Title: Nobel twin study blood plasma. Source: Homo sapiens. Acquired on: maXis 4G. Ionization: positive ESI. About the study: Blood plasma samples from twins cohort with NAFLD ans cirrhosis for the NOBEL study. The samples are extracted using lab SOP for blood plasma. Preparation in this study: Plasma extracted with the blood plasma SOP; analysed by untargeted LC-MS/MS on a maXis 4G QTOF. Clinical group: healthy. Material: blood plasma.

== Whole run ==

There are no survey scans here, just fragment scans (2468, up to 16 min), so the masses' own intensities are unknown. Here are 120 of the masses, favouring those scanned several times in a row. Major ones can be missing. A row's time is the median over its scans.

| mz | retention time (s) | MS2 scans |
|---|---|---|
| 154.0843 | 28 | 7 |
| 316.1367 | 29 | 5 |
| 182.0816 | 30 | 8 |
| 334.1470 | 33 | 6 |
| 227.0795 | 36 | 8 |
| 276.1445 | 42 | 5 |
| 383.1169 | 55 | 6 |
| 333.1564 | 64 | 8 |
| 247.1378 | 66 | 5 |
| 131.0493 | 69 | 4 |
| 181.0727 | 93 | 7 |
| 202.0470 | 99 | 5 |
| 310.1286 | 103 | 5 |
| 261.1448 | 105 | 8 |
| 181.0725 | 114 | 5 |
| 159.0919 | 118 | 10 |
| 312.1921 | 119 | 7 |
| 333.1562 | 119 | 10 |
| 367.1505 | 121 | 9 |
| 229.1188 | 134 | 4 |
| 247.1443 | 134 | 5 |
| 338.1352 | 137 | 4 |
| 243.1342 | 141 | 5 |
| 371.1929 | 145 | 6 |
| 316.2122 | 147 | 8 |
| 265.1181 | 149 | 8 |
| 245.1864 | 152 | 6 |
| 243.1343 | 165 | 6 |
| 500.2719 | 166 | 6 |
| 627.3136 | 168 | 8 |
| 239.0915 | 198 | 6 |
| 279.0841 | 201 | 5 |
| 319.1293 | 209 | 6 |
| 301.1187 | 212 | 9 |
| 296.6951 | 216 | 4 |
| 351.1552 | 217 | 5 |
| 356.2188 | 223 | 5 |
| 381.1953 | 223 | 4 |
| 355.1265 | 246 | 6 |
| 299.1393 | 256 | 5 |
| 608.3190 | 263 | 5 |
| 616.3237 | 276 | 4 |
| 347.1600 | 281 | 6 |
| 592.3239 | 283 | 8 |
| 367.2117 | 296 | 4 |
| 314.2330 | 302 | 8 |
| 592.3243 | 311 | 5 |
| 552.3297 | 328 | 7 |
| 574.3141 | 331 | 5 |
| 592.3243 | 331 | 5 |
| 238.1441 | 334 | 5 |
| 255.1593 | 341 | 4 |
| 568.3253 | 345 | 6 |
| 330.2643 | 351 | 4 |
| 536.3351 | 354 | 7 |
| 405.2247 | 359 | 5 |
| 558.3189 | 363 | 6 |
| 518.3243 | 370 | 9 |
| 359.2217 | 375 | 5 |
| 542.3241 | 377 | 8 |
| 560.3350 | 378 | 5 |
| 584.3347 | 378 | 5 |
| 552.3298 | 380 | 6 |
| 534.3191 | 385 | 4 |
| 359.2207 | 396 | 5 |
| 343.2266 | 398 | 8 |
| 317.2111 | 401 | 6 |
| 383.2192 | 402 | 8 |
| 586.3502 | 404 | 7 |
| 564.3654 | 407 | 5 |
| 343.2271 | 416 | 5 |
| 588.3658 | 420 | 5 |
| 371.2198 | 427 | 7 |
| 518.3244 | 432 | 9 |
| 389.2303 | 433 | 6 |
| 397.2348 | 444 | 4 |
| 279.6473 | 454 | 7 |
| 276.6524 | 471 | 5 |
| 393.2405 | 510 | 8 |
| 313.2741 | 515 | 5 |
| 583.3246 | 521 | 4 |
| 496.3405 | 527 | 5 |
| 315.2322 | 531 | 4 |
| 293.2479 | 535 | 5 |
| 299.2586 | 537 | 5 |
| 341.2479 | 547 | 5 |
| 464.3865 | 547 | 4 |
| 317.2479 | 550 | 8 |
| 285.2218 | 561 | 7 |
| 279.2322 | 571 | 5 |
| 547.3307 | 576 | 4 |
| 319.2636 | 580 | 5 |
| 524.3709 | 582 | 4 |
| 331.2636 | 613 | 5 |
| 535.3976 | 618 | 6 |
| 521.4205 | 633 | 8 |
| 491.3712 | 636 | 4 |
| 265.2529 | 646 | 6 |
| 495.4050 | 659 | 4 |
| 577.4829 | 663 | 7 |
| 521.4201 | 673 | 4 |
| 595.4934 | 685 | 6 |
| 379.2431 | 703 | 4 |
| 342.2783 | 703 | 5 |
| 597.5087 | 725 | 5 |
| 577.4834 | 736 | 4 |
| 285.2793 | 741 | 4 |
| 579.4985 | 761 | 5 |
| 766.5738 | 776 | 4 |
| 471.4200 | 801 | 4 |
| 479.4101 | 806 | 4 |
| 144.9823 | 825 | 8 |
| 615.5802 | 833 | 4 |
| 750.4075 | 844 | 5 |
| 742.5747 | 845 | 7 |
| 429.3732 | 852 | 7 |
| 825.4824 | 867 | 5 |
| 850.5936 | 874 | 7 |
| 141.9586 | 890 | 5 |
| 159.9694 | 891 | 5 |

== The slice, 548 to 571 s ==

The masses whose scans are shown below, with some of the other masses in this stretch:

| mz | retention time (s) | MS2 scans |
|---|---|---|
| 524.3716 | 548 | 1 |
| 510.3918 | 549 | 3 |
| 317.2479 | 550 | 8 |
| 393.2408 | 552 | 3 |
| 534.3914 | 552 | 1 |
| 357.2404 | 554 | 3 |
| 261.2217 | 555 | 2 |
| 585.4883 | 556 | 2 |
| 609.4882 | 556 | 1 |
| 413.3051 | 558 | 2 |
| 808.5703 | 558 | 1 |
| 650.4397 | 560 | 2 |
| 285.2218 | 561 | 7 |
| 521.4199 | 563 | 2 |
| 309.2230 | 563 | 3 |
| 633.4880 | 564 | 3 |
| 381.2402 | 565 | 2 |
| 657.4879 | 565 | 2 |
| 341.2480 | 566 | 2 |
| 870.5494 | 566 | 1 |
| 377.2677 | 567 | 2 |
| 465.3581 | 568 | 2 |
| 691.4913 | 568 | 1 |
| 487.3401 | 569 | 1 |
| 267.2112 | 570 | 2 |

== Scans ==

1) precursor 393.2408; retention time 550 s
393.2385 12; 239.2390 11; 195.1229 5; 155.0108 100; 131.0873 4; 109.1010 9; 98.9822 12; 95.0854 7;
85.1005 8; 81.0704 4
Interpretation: Ion formula probably C19H38O6P+. A better scan would help confirm this.
Peak formulas, by exact mass:
393.2385: C19H38O6P+ precursor
155.0108: C3H8O5P+
109.1010: C8H13+
95.0854: C7H11+
85.1005: C6H13+
81.0704: C6H9+

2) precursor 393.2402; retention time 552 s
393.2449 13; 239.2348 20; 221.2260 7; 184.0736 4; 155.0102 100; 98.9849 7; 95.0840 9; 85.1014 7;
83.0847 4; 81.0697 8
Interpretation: Ion formula probably C19H38O6P+.
Peak formulas, by exact mass:
393.2449: C19H38O6P+ precursor
221.2260: C16H29+
155.0102: C3H8O5P+
98.9849: H4O4P+
85.1014: C6H13+
83.0847: C6H11+
81.0697: C6H9+
Chance of each structure for C19H37O6P [M+H]+:
CPA(16:0/0:0), CCCCCCCCCCCCCCCC(=O)OCC1COP(=O)(O)O1, p=44%
other, p=56%

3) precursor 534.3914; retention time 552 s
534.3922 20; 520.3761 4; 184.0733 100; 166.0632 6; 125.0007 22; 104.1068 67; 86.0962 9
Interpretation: C28H57NO6P+; most likely C28H56NO6P as [M+H]+. No structure assigned. Class: Glycerophospholipids.
Peak formulas, by exact mass:
534.3922: C28H57NO6P+ precursor
520.3761: C27H55NO6P+ loss of CH2
184.0733: C5H15NO4P+
166.0632: C5H13NO3P+
125.0007: C2H6O4P+
104.1068: C5H14NO+
86.0962: C5H12N+

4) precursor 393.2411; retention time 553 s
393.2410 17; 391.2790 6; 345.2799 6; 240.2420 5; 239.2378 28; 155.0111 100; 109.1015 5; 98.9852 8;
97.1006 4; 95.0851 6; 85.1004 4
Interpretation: Ion formula probably C19H38O6P+.
Peak formulas, by exact mass:
393.2410: C19H38O6P+ precursor
239.2378: C16H31O+
155.0111: C3H8O5P+
109.1015: C8H13+
98.9852: H4O4P+
97.1006: C7H13+
95.0851: C7H11+
85.1004: C6H13+
Chance of each structure for C19H37O6P [M+H]+:
CPA(16:0/0:0), CCCCCCCCCCCCCCCC(=O)OCC1COP(=O)(O)O1, p=44%
other, p=56%

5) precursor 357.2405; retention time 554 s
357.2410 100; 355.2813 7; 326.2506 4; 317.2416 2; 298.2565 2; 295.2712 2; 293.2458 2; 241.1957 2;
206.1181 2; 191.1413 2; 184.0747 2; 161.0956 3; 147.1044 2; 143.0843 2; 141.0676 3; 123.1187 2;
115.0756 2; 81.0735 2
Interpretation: Small ions: 115.0756 C6H11O2+. Formula: undetermined. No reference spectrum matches.

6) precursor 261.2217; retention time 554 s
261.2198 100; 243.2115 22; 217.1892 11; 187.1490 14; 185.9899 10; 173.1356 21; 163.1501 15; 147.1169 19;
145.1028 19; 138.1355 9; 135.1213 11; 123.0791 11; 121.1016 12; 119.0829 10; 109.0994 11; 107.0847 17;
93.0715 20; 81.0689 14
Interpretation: Losses from the precursor: H2O to 243.2115. Small ions: 147.1169 C11H15+, 121.1016 C9H13+. Formula: undetermined. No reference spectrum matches.

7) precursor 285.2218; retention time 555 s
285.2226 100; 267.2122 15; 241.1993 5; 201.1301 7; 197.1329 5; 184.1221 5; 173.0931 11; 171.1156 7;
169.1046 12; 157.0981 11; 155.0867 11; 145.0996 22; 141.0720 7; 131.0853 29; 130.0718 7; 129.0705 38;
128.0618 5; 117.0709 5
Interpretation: Ion formula C20H29O+; adduct and structure open. A better scan would help confirm this.

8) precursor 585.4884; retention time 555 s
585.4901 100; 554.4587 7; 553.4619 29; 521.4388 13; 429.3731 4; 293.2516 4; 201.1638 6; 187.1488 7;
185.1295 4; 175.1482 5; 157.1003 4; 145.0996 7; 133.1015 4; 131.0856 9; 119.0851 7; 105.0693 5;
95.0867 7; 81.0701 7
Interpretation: Ion formula probably C38H65O4+.
Peak formulas, by exact mass:
585.4901: C38H65O4+ precursor
553.4619: C37H61O3+ loss of CH4O
429.3731: C29H49O2+
201.1638: C15H21+
187.1488: C14H19+
175.1482: C13H19+
157.1003: C12H13+
133.1015: C10H13+
131.0856: C10H11+
119.0851: C9H11+
105.0693: C8H9+
81.0701: C6H9+

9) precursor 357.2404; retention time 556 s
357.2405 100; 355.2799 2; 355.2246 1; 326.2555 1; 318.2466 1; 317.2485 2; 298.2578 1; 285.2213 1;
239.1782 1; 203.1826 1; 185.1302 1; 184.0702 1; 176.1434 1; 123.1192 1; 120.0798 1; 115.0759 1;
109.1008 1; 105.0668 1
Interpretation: Small ions: 115.0759 C6H11O2+, 109.1008 C8H13+. Formula: undetermined. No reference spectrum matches.

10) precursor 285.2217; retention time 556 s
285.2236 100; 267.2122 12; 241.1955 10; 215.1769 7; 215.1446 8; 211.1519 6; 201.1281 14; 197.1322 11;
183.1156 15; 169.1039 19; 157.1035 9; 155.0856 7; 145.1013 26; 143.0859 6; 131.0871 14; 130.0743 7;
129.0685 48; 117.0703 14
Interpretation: Losses from the precursor: H2O to 267.2122. Small ions: 155.0856 C12H11+, 145.1013 C11H13+, 143.0859 C11H11+, 117.0703 C9H9+. Formula: undetermined. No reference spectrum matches.

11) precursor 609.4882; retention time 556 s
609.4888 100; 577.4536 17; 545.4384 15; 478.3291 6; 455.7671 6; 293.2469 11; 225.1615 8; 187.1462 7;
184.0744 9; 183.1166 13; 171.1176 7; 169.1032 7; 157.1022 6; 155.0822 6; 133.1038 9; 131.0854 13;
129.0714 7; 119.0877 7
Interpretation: Small ions: 131.0854 C10H11+. Formula: undetermined. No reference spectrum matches.

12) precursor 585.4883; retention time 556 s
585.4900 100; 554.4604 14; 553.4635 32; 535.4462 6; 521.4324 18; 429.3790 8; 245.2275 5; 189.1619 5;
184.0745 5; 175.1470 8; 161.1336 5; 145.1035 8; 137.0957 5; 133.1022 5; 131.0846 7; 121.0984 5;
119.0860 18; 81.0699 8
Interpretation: Ion formula probably C38H65O4+.

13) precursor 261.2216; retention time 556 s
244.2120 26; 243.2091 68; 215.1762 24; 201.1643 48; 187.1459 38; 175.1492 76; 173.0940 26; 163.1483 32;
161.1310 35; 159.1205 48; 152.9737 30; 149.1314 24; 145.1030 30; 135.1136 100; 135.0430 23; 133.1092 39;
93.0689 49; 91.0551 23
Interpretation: Small ions: 163.1483 C12H19+. Formula: undetermined. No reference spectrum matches.

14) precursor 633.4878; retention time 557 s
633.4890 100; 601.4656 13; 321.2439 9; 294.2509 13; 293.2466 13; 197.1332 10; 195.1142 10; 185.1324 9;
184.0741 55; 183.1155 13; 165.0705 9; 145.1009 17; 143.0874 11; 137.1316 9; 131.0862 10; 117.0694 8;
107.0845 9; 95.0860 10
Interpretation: Small ions: 165.0705 C13H9+, 145.1009 C11H13+, 95.0860 C7H11+. Formula: undetermined. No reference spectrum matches.

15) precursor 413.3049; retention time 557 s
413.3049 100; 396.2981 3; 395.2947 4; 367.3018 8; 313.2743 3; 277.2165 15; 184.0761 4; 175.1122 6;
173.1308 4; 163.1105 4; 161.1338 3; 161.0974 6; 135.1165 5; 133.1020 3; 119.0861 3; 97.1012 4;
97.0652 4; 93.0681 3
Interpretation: Losses from the precursor: H2O to 395.2947. Small ions: 135.1165 C10H15+, 119.0861 C9H11+, 97.1012 C7H13+, 97.0652 C6H9O+. Formula: undetermined. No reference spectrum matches.

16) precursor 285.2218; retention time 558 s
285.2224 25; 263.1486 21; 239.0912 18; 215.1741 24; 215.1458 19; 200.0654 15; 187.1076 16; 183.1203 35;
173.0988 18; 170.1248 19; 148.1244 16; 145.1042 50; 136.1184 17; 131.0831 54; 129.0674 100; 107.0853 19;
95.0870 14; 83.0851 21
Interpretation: Ion formula C20H29O+; adduct and structure open. A better scan would help confirm this. Some main peaks are unassigned, so the spectrum may be mixed.

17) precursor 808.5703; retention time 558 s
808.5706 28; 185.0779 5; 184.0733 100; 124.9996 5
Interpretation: C42H83NO11P+; most likely C42H82NO11P as [M+H]+. No structure assigned. Class: Glycerophospholipids.
Peak formulas, by exact mass:
184.0733: C5H15NO4P+
124.9996: C2H6O4P+

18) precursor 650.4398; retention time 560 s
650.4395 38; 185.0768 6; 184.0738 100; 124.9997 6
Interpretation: A weak lead: PC 25:1;O, C33H64NO9P, [M+H]+.
Peak formulas, by exact mass:
650.4395: C33H65NO9P+ precursor
184.0738: C5H15NO4P+
124.9997: C2H6O4P+

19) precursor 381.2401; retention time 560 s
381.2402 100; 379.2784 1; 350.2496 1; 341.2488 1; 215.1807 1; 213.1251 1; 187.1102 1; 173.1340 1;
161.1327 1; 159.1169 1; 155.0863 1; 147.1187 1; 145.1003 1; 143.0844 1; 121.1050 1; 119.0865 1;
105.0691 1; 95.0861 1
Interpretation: Ion formula probably C23H34NaO3+.
Peak formulas, by exact mass:
381.2402: C23H34NaO3+ precursor
341.2488: C23H33O2+ loss of HNaO
213.1251: C13H18NaO+
187.1102: C11H16NaO+
161.1327: C12H17+
159.1169: C12H15+
155.0863: C12H11+
145.1003: C11H13+
119.0865: C9H11+
105.0691: C8H9+
95.0861: C7H11+
Chance of each structure for C23H34O3 [M+Na]+:
11beta-Hydroxy-6alpha,11-dimethylpregn-4-ene-3,20-dione, CC(=O)C1CCC2C3CC(C)C4=CC(=O)CCC4(C)C3C(C)(O)CC12C, p=13%
COC1=CC2=CCC3C(CCC4(C)C3CCC4(C)OC(C)=O)C2(C)CC1, p=6%
other, p=81%

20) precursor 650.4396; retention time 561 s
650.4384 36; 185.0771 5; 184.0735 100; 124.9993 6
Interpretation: A weak lead: PC 25:1;O, C33H64NO9P, [M+H]+.
Peak formulas, by exact mass:
650.4384: C33H65NO9P+ precursor
184.0735: C5H15NO4P+
124.9993: C2H6O4P+

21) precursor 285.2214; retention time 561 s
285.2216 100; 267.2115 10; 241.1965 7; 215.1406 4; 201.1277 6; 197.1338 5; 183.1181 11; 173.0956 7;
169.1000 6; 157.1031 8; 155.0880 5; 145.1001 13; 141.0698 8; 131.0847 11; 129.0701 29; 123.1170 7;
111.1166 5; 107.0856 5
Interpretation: Ion formula C20H29O+; adduct and structure open. A better scan would help confirm this.
Peak formulas, by exact mass:
285.2216: C20H29O+ precursor
267.2115: C20H27+ loss of H2O
201.1277: C14H17O+ loss of C6H12
173.0956: C12H13O+
141.0698: C11H9+
131.0847: C10H11+
129.0701: C10H9+
123.1170: C9H15+
111.1166: C8H15+
107.0856: C8H11+

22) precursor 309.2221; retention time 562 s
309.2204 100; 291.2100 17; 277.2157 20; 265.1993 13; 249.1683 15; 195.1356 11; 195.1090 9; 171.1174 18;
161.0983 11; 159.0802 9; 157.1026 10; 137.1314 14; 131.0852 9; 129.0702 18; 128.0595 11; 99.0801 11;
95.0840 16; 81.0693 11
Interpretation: Ion formula probably C22H29O+. A better scan would help confirm this.

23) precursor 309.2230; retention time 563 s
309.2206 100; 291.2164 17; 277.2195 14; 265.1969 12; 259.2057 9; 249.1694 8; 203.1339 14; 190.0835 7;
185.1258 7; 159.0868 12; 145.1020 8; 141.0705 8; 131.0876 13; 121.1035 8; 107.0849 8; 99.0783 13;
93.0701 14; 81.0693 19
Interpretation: Small ions: 141.0705 C11H9+, 93.0701 C7H9+. Formula: undetermined. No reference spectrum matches.

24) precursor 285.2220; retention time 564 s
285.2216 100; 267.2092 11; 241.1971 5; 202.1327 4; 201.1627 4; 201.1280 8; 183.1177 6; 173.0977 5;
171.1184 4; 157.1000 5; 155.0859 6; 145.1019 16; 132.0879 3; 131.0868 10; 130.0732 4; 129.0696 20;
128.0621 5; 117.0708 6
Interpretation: Ion formula C20H29O+; adduct and structure open. A better scan would help confirm this.

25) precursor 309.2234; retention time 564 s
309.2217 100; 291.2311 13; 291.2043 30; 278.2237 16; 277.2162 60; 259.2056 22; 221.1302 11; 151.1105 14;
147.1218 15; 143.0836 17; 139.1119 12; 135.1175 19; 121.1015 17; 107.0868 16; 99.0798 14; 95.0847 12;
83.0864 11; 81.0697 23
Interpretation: Small ions: 139.1119 C9H15O+, 121.1015 C9H13+, 81.0697 C6H9+. Formula: undetermined. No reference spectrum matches.

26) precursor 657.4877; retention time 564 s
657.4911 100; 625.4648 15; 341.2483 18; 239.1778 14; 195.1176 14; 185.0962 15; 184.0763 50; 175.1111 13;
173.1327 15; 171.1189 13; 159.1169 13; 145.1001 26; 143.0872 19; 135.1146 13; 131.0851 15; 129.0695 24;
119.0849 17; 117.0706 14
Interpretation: Small ions: 173.1327 C13H17+, 159.1169 C12H15+, 131.0851 C10H11+, 129.0695 C10H9+. Formula: undetermined. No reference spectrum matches.

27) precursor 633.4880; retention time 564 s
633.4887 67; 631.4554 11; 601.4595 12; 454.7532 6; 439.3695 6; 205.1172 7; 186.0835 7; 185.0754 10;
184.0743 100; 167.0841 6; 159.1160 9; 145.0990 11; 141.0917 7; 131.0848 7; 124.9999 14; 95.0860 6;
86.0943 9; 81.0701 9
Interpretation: Small ions: 95.0860 C7H11+, 81.0701 C6H9+. Formula: undetermined. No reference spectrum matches.

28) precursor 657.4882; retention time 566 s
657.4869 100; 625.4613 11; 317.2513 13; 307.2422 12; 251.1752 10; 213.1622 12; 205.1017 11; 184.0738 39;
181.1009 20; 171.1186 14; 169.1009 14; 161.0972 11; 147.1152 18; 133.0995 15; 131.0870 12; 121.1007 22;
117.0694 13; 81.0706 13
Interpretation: Losses from the precursor: CH4O to 625.4613. Small ions: 169.1009 C13H13+. Formula: undetermined. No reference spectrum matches.

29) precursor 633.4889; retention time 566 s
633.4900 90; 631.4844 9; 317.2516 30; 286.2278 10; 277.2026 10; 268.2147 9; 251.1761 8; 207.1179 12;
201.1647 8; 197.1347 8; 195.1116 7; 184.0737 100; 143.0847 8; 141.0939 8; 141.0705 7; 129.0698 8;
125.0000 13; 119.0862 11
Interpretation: Small ions: 141.0705 C11H9+, 129.0698 C10H9+, 119.0862 C9H11+. Formula: undetermined. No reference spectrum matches.

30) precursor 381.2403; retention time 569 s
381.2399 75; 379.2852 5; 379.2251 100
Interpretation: Ion formula probably C23H34NaO3+. A better scan would help confirm this.

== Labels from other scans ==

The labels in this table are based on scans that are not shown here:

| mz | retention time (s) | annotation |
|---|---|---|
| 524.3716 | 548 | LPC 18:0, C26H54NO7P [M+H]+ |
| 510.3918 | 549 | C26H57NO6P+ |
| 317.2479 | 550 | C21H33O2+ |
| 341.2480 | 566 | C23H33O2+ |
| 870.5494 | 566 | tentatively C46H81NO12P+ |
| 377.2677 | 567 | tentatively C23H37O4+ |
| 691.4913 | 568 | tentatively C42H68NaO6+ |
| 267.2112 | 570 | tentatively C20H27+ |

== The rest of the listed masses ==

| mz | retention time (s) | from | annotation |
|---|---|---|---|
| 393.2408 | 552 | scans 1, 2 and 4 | tentatively C19H38O6P+ |
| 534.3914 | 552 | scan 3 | probably C28H56NO6P [M+H]+ |
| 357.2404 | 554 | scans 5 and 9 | unknown |
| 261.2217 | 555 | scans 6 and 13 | unknown |
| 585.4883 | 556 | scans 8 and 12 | tentatively C38H65O4+ |
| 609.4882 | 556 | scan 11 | unknown |
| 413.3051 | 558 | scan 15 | unknown |
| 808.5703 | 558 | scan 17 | probably C42H82NO11P [M+H]+ |
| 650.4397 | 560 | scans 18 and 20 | tentatively PC 25:1;O, C33H64NO9P [M+H]+ |
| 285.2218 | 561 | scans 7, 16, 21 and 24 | probably C20H29O+ |
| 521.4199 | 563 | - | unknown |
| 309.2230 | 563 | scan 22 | tentatively C22H29O+ |
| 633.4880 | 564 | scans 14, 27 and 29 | unknown |
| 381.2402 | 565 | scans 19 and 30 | tentatively C23H34NaO3+ |
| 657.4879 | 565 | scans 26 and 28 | unknown |
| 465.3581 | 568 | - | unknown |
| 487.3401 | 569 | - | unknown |